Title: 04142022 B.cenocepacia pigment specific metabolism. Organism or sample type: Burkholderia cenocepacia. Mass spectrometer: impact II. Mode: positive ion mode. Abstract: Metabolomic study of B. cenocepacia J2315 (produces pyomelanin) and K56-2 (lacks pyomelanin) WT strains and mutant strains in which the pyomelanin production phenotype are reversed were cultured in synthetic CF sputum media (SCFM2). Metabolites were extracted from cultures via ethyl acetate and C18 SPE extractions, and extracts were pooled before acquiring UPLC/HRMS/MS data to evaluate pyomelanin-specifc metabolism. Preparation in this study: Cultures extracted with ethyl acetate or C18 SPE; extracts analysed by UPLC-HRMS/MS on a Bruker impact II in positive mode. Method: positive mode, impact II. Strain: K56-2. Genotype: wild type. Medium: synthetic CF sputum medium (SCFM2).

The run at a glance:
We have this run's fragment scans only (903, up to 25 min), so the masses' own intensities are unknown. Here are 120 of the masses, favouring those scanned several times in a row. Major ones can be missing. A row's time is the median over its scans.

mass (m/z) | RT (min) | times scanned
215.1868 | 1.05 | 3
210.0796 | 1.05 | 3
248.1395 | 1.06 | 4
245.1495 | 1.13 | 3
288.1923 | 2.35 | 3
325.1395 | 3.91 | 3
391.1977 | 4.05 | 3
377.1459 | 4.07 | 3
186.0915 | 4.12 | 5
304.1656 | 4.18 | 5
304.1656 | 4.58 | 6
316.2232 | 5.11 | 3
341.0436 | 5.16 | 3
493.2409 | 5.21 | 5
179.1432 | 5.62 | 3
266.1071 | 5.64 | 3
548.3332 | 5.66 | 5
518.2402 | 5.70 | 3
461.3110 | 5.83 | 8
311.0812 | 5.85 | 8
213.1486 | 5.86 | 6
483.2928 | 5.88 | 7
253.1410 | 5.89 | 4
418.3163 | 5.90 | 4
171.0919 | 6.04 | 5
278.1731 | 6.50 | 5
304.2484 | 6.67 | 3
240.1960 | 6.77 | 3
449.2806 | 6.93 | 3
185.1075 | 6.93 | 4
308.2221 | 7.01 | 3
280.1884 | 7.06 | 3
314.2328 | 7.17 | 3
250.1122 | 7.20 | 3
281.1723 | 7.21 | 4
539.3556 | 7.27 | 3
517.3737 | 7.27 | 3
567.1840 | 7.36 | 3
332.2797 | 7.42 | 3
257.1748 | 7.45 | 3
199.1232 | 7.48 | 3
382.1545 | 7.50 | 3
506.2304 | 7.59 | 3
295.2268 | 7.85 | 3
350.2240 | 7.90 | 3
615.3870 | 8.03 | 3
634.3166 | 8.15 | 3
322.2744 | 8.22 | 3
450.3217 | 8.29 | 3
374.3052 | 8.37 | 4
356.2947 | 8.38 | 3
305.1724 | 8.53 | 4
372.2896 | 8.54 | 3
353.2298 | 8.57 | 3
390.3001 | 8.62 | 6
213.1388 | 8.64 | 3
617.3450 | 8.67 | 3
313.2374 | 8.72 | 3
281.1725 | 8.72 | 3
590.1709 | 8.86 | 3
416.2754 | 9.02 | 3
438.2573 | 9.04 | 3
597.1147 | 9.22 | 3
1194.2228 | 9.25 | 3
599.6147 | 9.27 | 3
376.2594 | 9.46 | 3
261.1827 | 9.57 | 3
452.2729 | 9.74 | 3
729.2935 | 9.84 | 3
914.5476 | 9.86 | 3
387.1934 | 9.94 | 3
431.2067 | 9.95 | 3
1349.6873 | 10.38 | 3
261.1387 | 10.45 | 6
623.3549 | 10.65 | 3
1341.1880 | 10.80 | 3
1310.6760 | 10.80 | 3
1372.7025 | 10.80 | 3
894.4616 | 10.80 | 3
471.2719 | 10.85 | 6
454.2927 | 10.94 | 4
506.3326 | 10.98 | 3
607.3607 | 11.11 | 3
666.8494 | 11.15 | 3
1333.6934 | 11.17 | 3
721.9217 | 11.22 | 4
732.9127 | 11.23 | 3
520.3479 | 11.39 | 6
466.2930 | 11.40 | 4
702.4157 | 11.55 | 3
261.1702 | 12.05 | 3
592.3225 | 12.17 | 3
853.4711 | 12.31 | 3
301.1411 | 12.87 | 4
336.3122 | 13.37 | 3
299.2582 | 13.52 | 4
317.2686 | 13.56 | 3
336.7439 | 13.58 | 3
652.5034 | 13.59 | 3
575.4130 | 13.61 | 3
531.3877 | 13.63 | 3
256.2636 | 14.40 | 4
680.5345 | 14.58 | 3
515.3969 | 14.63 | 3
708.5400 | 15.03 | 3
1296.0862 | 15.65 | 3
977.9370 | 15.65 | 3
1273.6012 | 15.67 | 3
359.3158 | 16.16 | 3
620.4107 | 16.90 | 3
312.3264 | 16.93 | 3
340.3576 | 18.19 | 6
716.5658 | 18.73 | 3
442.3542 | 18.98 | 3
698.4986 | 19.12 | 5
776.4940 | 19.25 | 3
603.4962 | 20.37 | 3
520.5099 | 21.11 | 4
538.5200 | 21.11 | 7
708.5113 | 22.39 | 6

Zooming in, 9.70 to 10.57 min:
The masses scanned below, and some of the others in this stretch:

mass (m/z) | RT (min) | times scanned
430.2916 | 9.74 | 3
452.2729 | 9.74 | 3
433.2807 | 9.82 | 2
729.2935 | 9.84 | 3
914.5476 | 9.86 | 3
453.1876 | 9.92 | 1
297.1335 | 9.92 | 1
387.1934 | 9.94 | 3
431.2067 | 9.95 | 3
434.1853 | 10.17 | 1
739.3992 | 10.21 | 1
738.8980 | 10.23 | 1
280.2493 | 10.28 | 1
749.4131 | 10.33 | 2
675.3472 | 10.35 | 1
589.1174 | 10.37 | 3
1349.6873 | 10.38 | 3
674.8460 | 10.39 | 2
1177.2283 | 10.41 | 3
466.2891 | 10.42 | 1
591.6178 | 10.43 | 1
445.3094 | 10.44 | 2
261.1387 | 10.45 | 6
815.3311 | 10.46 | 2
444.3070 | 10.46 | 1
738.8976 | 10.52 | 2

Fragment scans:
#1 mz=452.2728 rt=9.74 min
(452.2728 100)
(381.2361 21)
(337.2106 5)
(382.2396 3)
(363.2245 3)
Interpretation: Likely formula C21H39N3O6 ([M+Na]+, ion C21H39N3NaO6+).
Peaks:
  337.2106 = C16H30N2NaO4+
  363.2245 = C18H32N2NaO4+ (C3H7NO2 lost)
  381.2361 = C18H34N2NaO5+ (C3H5NO lost)
  452.2728 = precursor

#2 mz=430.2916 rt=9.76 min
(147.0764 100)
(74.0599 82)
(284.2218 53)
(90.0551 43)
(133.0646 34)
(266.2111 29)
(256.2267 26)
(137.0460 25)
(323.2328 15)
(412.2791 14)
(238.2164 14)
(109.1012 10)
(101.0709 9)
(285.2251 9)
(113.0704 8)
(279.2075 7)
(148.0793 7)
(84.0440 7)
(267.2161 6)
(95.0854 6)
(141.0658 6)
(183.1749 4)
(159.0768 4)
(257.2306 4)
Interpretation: Comes out with scan 1, and the two masses fit one molecule, C21H39N3O6, as [M+Na]+ there and [M+H]+ here. That would make the ion C21H40N3O6+.
Chance of each structure for C21H39N3O6 [M+H]+:
  16% CCCCCCCCCCCC(=O)NC(C(=O)NCC(=O)NC(C)C(=O)O)C(C)O (in silico)
  84% none of these
Peaks:
  74.0599 = C3H8NO+
  84.0440 = C4H6NO+
  90.0551 = C3H8NO2+
  95.0854 = C7H11+
  101.0709 = C4H9N2O+
  109.1012 = C8H13+
  113.0704 = C5H9N2O+
  133.0646 = C9H9O+
  141.0658 = C6H9N2O2+
  147.0764 = C5H11N2O3+
  159.0768 = C6H11N2O3+
  183.1749 = C12H23O+
  238.2164 = C15H28NO+
  256.2267 = C15H30NO2+
  266.2111 = C16H28NO2+
  279.2075 = C16H27N2O2+
  284.2218 = C16H30NO3+
  323.2328 = C18H31N2O3+

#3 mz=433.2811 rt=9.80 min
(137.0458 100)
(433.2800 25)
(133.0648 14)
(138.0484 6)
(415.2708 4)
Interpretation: Ion formula probably C23H37N4O4+.
Peaks:
  133.0648 = C9H9O+
  137.0458 = C5H5N4O+
  415.2708 = C23H35N4O3+ (H2O lost)
  433.2800 = precursor

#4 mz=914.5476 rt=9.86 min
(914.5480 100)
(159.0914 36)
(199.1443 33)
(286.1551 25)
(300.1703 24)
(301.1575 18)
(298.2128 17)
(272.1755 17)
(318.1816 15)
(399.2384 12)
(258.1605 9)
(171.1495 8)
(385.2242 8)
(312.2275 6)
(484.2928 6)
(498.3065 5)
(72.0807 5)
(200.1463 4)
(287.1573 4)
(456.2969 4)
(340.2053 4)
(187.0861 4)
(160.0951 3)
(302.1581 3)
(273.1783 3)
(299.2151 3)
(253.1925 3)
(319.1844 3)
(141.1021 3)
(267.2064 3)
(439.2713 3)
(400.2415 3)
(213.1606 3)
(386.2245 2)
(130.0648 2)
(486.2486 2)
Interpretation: By mass alone: 171.1495 C9H19N2O+, 159.0914 C10H11N2+, 141.1021 C7H13N2O+, 130.0648 C9H8N+, 72.0807 C4H10N+.

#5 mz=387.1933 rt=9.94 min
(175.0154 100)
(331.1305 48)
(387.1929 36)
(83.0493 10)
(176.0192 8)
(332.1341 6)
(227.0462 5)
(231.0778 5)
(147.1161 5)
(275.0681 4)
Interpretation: Losses from the precursor: C4H8 to 331.1305. Ranked ion formulas (unconfirmed): C19H32O6P+, score 0.57; C24H28NaO3+, score 0.10. If right, neutral C19H31O6P, [M+H]+. Under C19H32O6P+: assigned ions: 331.1305 C15H24O6P+, 275.0681 C11H16O6P+, 231.0778 C10H16O4P+, 227.0462 C10H12O4P+, 175.0154 C6H8O4P+, 147.1161 C11H15+, 83.0493 C5H7O+.

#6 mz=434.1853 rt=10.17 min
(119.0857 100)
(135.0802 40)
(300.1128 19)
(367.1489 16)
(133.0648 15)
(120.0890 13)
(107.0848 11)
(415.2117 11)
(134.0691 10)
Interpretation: By mass alone: 135.0802 C9H11O+, 119.0857 C9H11+.

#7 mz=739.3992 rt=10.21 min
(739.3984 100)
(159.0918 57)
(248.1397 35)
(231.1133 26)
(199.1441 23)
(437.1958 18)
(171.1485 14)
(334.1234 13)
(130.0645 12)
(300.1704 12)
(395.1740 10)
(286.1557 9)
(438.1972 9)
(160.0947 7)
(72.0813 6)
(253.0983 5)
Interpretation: By mass alone: 159.0918 C10H11N2+, 72.0813 C4H10N+.

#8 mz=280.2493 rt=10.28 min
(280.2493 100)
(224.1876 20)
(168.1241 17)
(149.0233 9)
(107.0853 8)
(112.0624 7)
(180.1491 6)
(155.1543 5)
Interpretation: Likely formula C15H29N5 ([M+H]+, ion C15H30N5+).
Peaks:
  107.0853 = C8H11+
  155.1543 = C9H19N2+
  168.1241 = C7H14N5+
  180.1491 = C10H18N3+
  224.1876 = C11H22N5+ (C4H8 lost)
  280.2493 = precursor

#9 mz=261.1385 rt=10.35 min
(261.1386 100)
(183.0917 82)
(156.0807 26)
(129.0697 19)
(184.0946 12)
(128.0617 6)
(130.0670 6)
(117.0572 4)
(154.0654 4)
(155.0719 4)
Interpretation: Tentatively 2,5-dibenzylpyrazine, c1ccc(Cc2cnc(Cc3ccccc3)cn2)cc1 or a related isomer (C18H16N2, [M+H]+).
Chance of each structure for C18H16N2 [M+H]+:
  37% 2,5-dibenzylpyrazine, c1ccc(Cc2cnc(Cc3ccccc3)cn2)cc1
  4% 4,6-dibenzylpyrimidine, c1ccc(Cc2cc(Cc3ccccc3)ncn2)cc1
  59% none of these
Peaks:
  129.0697 = C10H9+
  154.0654 = C11H8N+
  156.0807 = C11H10N+
  183.0917 = C12H11N2+ (C6H6 lost)
  261.1386 = precursor

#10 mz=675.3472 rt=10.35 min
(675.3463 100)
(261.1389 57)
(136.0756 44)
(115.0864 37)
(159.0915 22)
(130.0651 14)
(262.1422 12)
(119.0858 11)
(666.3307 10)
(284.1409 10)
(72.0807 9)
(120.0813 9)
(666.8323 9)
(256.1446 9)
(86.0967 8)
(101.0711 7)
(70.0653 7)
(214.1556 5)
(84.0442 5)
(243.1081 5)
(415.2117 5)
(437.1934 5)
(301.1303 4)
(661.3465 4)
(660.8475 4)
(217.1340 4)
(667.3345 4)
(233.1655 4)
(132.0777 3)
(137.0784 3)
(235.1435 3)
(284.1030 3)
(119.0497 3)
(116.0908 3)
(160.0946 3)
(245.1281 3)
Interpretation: By mass alone: 159.0915 C10H11N2+, 136.0756 C8H10NO+, 130.0651 C9H8N+, 120.0813 C8H10N+, 119.0858 C9H11+, 115.0864 C5H11N2O+, 101.0711 C4H9N2O+, 86.0967 C5H12N+, 84.0442 C4H6NO+, 72.0807 C4H10N+, 70.0653 C4H8N+.

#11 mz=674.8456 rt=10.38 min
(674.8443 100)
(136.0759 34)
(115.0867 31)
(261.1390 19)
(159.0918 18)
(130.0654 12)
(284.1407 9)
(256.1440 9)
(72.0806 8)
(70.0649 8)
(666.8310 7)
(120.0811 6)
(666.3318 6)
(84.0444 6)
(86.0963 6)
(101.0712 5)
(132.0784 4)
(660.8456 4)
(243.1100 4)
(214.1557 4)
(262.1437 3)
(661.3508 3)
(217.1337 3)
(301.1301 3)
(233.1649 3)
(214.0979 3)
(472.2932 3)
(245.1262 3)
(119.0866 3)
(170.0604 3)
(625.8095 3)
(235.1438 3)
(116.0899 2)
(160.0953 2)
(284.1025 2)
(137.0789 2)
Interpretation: By mass alone: 159.0918 C10H11N2+, 136.0759 C8H10NO+, 130.0654 C9H8N+, 120.0811 C8H10N+, 115.0867 C5H11N2O+, 101.0712 C4H9N2O+, 86.0963 C5H12N+, 84.0444 C4H6NO+, 72.0806 C4H10N+, 70.0649 C4H8N+.

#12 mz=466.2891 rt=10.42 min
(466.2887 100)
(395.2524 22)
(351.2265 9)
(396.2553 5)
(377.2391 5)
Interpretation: Likely formula C22H41N3O6 ([M+Na]+, ion C22H41N3NaO6+).
Peaks:
  351.2265 = C17H32N2NaO4+
  395.2524 = C19H36N2NaO5+ (C3H5NO lost)
  466.2887 = precursor

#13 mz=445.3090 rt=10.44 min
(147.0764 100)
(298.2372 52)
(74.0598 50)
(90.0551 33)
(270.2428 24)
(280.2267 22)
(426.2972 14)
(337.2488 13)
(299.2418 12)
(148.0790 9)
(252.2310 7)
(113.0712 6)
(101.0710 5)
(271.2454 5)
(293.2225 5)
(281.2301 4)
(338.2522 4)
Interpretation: Ion formula probably C22H42N3O6+. The selected precursor is its M+1 isotope peak.

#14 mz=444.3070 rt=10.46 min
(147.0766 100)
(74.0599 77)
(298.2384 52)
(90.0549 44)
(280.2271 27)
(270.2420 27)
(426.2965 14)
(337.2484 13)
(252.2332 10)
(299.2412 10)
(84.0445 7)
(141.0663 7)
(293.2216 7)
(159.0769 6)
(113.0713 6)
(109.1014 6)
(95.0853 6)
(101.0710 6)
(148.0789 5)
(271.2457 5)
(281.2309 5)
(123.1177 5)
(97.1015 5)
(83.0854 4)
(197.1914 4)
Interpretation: Elutes with scan 12, and together they fit one molecule, C22H41N3O6, as [M+Na]+ there and [M+H]+ here. That would make the ion C22H42N3O6+.
Peaks:
  74.0599 = C3H8NO+
  83.0854 = C6H11+
  84.0445 = C4H6NO+
  90.0549 = C3H8NO2+
  95.0853 = C7H11+
  97.1015 = C7H13+
  101.0710 = C4H9N2O+
  109.1014 = C8H13+
  113.0713 = C5H9N2O+
  123.1177 = C9H15+
  141.0663 = C6H9N2O2+
  147.0766 = C5H11N2O3+
  159.0769 = C6H11N2O3+
  252.2332 = C16H30NO+
  270.2420 = C16H32NO2+
  280.2271 = C17H30NO2+
  293.2216 = C17H29N2O2+
  298.2384 = C17H32NO3+
  337.2484 = C19H33N2O3+
  426.2965 = C22H40N3O5+ (H2O lost)

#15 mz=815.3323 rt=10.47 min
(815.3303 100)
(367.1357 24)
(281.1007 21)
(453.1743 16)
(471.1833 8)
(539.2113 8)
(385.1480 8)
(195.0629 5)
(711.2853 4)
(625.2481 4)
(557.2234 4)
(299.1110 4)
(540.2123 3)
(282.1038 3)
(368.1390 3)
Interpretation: Likely CC(O)CC(=O)OC(C)CC(=O)OC(C)CC(=O)OC(C)CC(=O)OC(C)CC(=O)OC(C)CC(=O)OC(C)CC(=O)OC(C)CC(=O)OC(C)CC(=O)O (C36H56O19, [M+Na]+).
Chance of each structure for C36H56O19 [M+Na]+:
  79% CC(O)CC(=O)OC(C)CC(=O)OC(C)CC(=O)OC(C)CC(=O)OC(C)CC(=O)OC(C)CC(=O)OC(C)CC(=O)OC(C)CC(=O)OC(C)CC(=O)O
  21% none of these
Peaks:
  195.0629 = C8H12NaO4+
  281.1007 = C12H18NaO6+
  299.1110 = C12H20NaO7+
  367.1357 = C16H24NaO8+
  385.1480 = C16H26NaO9+
  453.1743 = C20H30NaO10+
  471.1833 = C20H32NaO11+
  557.2234 = C26H37O13+
  815.3303 = precursor

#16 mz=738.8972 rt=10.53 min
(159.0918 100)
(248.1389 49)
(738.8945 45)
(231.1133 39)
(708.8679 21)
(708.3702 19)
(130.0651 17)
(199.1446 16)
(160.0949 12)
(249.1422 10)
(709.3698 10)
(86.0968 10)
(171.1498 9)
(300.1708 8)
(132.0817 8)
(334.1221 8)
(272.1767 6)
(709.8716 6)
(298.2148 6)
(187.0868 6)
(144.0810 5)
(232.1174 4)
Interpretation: By mass alone: 171.1498 C9H19N2O+, 159.0918 C10H11N2+, 144.0810 C10H10N+, 130.0651 C9H8N+, 86.0968 C5H12N+.

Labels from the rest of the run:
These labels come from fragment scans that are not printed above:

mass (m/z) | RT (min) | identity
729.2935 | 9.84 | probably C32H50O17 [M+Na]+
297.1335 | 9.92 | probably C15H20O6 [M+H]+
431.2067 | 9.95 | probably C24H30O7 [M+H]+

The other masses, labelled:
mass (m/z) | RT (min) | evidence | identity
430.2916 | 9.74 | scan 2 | probably C21H39N3O6 [M+H]+
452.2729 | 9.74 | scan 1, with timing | probably [M+Na]+ of the molecule that gives 430.2916 (C21H39N3O6)
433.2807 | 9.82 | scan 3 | tentatively C23H37N4O4+
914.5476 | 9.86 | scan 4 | unlabelled
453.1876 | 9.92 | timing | probably [M+Na]+ of the molecule that gives 431.2067 (C24H30O7)
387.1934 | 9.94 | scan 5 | unlabelled
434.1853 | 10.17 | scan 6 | unlabelled
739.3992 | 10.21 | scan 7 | unlabelled
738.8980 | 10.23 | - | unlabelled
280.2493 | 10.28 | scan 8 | probably C15H29N5 [M+H]+
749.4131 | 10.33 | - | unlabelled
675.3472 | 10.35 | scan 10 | unlabelled
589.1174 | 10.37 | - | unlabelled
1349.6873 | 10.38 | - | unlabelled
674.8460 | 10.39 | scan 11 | unlabelled
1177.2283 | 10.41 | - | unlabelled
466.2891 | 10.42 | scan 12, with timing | probably [M+Na]+ of the molecule that gives 444.3070 (C22H41N3O6)
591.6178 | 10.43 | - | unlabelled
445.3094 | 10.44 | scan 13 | perhaps an isotope peak of C22H42N3O6+
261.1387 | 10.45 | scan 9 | tentatively 2,5-dibenzylpyrazine or an isomer, C18H16N2 [M+H]+
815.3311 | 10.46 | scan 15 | likely CC(O)CC(=O)OC(C)CC(=O)OC(C)CC(=O)OC(C)CC(=O)OC(C)CC(=O)OC(C)CC(=O)OC(C)CC(=O)OC(C)CC(=O)OC(C)CC(=O)O, C36H56O19 [M+Na]+, usually a lab contaminant
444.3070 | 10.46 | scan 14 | probably C22H41N3O6 [M+H]+
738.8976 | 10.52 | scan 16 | unlabelled

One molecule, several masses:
- At 9.74 min, 2 masses probably come from one molecule, C21H39N3O6: 430.2916 [M+H]+ and 452.2729 [M+Na]+.
- At 9.95 min, 2 masses probably come from one molecule, C24H30O7: 431.2067 [M+H]+ and 453.1876 [M+Na]+.
- At 10.46 min, 2 masses probably come from one molecule, C22H41N3O6: 444.3070 [M+H]+ and 466.2891 [M+Na]+.